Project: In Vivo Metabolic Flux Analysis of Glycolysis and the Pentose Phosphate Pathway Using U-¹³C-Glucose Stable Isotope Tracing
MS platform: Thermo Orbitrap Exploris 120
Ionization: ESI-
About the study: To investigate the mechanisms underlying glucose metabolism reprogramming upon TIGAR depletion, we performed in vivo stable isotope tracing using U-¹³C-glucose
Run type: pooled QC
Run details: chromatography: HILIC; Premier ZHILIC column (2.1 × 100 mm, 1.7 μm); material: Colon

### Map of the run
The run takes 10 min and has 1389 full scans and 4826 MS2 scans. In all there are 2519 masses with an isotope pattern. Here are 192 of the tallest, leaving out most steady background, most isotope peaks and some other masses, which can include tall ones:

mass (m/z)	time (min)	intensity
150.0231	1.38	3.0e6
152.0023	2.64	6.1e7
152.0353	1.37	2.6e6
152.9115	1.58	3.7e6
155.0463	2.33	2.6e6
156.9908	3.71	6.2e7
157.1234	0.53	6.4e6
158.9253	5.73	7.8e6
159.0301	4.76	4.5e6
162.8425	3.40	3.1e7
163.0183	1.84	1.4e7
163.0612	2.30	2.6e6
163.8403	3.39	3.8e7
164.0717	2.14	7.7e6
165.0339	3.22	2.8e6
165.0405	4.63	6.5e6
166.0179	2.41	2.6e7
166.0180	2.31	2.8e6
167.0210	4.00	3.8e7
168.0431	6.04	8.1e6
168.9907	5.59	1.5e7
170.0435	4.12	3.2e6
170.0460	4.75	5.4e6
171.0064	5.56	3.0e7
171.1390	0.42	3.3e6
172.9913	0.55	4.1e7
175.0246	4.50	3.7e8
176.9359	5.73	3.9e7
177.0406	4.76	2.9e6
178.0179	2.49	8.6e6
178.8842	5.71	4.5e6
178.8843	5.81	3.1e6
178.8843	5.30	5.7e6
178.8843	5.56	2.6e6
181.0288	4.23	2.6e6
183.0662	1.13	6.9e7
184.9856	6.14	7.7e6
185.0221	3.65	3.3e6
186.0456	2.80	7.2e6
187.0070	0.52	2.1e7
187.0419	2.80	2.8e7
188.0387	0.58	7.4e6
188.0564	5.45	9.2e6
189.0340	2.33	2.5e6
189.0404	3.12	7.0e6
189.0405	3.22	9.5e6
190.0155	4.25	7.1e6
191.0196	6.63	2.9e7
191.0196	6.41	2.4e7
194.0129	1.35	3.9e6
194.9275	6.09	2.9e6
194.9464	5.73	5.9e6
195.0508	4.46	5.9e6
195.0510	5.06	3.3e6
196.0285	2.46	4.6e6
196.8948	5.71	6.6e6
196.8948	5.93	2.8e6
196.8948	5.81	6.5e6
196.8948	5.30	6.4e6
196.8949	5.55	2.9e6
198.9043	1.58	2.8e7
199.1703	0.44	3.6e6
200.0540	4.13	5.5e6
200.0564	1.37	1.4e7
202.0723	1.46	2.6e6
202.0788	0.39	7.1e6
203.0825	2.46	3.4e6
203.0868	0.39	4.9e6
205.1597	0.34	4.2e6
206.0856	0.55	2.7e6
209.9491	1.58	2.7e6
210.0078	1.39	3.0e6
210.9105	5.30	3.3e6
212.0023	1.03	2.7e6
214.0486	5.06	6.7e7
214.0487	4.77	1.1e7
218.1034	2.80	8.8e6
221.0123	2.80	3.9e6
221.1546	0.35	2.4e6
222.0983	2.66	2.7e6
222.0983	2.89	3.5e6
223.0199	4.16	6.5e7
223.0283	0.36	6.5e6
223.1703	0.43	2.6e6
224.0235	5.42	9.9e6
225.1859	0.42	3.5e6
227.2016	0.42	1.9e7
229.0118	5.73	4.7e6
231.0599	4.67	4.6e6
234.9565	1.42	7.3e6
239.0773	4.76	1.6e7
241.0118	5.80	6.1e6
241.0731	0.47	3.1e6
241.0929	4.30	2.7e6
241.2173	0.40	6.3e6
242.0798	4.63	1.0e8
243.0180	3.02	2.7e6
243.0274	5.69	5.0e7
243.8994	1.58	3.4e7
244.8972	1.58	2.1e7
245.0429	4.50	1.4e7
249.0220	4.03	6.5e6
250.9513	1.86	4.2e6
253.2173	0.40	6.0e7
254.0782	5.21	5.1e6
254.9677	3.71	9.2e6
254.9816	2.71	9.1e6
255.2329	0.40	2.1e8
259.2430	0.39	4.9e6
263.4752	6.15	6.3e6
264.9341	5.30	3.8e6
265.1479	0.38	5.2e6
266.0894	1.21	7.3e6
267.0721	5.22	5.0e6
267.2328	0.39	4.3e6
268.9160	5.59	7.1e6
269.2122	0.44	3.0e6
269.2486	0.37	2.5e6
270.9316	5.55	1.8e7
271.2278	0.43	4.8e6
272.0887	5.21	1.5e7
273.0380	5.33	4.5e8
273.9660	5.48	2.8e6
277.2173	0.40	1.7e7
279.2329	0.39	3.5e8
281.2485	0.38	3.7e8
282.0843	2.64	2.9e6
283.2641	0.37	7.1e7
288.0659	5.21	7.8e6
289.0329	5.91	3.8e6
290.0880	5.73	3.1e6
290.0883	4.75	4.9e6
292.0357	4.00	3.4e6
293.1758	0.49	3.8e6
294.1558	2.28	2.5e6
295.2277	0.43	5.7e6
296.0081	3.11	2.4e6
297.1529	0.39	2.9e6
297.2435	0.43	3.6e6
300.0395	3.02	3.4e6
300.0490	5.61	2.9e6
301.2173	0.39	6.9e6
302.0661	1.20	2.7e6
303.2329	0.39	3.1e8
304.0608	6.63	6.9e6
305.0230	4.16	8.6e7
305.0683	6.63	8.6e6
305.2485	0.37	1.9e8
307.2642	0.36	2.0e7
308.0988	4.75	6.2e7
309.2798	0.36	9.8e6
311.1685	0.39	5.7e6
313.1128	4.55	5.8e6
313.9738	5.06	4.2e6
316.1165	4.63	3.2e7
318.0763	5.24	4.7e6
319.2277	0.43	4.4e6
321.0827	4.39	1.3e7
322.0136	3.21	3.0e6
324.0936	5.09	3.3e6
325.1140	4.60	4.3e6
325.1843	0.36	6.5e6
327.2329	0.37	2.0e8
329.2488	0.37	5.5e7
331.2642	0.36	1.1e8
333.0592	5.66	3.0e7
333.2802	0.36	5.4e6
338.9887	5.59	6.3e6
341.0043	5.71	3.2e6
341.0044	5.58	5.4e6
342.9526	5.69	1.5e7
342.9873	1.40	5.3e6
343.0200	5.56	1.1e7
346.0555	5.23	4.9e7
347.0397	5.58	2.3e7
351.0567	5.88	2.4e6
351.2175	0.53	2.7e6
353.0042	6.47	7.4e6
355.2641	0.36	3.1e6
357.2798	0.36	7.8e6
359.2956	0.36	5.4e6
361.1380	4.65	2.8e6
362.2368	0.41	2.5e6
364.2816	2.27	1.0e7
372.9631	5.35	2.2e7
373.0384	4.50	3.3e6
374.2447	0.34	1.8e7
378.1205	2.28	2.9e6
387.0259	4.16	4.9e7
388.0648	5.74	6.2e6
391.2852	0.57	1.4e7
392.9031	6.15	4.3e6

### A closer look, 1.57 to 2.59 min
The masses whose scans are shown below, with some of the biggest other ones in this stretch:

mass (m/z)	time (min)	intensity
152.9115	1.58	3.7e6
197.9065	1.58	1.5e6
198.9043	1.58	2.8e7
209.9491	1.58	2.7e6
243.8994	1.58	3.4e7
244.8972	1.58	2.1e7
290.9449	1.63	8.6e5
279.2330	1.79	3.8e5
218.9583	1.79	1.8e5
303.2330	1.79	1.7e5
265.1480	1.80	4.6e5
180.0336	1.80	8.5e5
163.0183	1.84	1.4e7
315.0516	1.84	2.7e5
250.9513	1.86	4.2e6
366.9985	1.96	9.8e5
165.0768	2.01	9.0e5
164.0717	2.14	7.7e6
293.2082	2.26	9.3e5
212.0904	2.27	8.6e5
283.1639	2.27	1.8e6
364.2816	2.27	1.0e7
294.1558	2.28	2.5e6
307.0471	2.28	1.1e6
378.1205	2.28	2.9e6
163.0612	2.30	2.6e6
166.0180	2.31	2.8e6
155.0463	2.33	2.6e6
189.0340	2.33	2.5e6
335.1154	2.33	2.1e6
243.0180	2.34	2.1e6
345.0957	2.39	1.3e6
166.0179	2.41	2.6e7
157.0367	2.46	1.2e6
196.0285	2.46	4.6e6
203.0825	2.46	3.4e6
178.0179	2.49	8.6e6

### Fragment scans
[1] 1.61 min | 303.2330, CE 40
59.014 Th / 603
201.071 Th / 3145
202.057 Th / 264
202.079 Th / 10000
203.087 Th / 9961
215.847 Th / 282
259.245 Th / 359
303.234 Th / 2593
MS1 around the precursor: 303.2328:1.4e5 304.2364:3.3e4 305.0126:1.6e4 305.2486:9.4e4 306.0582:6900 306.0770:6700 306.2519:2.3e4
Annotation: Tentative composition C20H31O2-. Some main peaks are unassigned, so the spectrum may be mixed.

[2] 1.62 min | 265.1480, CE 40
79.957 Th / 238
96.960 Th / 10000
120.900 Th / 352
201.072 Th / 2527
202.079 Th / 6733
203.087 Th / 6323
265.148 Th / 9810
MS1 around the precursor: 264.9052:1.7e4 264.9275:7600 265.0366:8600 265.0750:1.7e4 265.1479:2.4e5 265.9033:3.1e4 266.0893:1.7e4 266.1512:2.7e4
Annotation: [M-H]- of C12H26O4S; probably Dodecyl sulfate, CCCCCCCCCCCCOS(=O)(=O)O or a near isomer.

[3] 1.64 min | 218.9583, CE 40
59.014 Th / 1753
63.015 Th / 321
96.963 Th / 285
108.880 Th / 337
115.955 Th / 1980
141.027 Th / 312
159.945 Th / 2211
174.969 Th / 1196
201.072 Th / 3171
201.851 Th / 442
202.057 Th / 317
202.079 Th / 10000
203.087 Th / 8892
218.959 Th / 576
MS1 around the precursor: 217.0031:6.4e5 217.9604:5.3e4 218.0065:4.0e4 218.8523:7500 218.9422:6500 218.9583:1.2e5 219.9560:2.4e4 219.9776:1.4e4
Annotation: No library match. No formula scored well. Precursor loses CO2 to 174.969.

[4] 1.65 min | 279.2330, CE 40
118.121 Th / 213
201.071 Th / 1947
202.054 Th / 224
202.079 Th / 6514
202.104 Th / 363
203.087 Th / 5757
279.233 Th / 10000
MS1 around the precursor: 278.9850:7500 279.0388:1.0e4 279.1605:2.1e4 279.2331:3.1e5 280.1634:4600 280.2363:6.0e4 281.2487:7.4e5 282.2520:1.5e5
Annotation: Tentative composition C18H31O2-. Some main peaks are unassigned, so the spectrum may be mixed.

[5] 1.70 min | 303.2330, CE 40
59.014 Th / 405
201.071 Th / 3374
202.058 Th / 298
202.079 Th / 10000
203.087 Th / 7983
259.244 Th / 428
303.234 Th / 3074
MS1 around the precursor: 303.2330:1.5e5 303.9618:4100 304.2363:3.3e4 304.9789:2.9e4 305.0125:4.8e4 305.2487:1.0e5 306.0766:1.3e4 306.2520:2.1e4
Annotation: Tentative composition C20H31O2-. Some main peaks are unassigned, so the spectrum may be mixed.

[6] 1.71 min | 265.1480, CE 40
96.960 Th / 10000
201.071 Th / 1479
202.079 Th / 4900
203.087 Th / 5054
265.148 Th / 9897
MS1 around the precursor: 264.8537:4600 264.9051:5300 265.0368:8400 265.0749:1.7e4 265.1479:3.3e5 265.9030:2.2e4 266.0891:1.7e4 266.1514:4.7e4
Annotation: [M-H]- of C12H26O4S; probably Dodecyl sulfate, CCCCCCCCCCCCOS(=O)(=O)O or a near isomer.

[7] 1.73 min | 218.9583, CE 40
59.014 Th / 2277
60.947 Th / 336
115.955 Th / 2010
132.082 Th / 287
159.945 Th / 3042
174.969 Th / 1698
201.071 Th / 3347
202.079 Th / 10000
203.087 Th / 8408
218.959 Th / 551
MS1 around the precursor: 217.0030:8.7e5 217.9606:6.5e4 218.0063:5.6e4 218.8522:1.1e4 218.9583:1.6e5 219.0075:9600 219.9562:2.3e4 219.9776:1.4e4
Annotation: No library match. No formula scored well. Precursor loses CO2 to 174.969.

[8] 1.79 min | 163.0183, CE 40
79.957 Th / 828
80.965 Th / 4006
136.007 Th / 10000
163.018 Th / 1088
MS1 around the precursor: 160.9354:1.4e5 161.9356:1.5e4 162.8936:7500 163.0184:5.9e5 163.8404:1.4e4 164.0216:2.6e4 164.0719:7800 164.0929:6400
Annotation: Ion C4H7N2O3S-, likely [M-H]- of C4H8N2O3S; structure open. (p = 0.92).
Peak formulas, by exact mass:
- 80.965 HO3S- (loss of C4H6N2)
- 136.007 C3H6NO3S- (loss of HCN)
- 163.018 precursor

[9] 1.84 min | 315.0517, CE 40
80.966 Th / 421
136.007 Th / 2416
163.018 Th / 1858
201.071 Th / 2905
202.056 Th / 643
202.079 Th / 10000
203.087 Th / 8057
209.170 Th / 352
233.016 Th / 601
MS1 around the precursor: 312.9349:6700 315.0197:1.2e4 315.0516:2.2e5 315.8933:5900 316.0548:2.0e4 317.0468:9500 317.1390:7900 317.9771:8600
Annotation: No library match. Ranked ion formulas (unconfirmed): C17H15O2S2- 0.87. If right, neutral C17H16O2S2, [M-H]-.

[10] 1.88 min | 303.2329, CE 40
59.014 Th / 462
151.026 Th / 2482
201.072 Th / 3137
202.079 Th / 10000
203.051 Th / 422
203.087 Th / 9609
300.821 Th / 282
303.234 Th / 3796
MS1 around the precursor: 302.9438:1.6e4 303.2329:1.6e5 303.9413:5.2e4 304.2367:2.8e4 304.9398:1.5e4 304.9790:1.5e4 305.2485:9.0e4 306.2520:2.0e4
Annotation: Tentative composition C20H31O2-. Some main peaks are unassigned, so the spectrum may be mixed.

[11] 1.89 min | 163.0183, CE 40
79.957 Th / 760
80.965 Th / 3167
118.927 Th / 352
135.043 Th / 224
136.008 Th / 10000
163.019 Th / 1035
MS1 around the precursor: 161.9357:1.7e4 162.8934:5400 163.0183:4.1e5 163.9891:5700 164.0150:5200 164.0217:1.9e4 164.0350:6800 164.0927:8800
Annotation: Ion formula C4H7N2O3S-; adduct and structure open. (p = 1.00).
Peak formulas, by exact mass:
- 80.965 HO3S- (loss of C4H6N2)
- 136.008 C3H6NO3S- (loss of HCN)
- 163.019 precursor

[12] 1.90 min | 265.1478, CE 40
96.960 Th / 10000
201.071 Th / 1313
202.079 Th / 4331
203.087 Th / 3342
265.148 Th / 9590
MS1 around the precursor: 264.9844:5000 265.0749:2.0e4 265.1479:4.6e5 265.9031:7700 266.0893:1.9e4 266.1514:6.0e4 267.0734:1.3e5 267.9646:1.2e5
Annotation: [M-H]- of C12H26O4S; probably Dodecyl sulfate, CCCCCCCCCCCCOS(=O)(=O)O or a near isomer. (p = 0.84). Likely class: Organic sulfuric acids and derivatives.
Peak formulas, by exact mass:
- 96.960 HO4S- (loss of C12H24)
- 265.148 precursor

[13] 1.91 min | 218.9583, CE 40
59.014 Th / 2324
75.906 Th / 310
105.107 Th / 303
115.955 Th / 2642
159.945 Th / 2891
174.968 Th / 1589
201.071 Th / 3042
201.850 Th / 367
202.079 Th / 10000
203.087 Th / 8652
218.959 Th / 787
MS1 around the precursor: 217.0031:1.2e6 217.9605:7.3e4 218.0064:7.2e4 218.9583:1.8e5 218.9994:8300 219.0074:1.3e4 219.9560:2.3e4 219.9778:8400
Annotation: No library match. No formula scored well. Precursor loses CO2 to 174.968.

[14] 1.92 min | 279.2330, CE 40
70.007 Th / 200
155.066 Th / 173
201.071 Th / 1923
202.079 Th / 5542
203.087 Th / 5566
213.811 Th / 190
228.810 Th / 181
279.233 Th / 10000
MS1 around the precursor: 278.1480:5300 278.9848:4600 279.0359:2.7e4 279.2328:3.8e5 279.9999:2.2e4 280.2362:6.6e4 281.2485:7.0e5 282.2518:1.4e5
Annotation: Tentative composition C18H31O2-. Some main peaks are unassigned, so the spectrum may be mixed.

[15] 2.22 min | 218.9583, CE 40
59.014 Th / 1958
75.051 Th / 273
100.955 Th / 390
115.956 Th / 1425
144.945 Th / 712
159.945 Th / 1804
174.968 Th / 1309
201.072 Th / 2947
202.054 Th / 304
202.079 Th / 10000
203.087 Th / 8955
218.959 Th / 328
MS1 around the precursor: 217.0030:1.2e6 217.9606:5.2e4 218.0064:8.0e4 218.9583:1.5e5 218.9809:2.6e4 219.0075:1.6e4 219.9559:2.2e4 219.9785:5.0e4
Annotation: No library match. No formula scored well. Precursor loses CO2 to 174.968.

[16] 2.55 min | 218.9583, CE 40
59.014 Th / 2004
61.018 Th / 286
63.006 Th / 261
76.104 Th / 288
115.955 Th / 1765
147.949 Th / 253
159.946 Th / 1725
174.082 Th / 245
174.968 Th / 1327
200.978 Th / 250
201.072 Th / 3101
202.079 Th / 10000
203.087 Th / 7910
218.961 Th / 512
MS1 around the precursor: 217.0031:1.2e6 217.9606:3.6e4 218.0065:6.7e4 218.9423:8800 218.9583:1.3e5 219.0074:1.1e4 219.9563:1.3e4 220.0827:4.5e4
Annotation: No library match. No formula scored well. Precursor loses CO2 to 174.968.

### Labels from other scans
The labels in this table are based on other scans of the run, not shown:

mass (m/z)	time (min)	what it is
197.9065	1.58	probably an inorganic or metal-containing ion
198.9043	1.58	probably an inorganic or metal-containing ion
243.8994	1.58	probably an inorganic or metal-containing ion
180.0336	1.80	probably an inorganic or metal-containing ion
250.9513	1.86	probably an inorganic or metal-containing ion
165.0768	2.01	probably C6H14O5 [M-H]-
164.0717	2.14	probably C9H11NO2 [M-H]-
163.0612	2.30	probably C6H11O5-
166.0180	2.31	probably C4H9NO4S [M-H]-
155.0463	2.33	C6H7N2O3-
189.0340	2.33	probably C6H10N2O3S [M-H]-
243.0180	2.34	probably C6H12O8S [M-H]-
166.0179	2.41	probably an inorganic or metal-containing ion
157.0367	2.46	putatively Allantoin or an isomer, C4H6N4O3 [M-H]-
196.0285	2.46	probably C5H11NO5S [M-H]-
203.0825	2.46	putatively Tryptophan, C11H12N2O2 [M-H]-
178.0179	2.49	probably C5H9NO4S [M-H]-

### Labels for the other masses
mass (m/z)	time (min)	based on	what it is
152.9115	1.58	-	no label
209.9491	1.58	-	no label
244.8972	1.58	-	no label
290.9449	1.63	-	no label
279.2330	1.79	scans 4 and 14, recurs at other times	tentatively C18H31O2- (the spectrum may be mixed) (perhaps background, or a peak's tail)
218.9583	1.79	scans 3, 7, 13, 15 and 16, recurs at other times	no label (perhaps background, or a peak's tail)
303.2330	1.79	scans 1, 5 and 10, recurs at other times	tentatively C20H31O2- (the spectrum may be mixed) (perhaps background, or a peak's tail)
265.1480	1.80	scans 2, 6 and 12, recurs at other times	likely Dodecyl sulfate or an isomer, C12H26O4S [M-H]-, usually a lab contaminant (perhaps background, or a peak's tail)
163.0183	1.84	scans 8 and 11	probably C4H8N2O3S [M-H]-
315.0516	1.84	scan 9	no label
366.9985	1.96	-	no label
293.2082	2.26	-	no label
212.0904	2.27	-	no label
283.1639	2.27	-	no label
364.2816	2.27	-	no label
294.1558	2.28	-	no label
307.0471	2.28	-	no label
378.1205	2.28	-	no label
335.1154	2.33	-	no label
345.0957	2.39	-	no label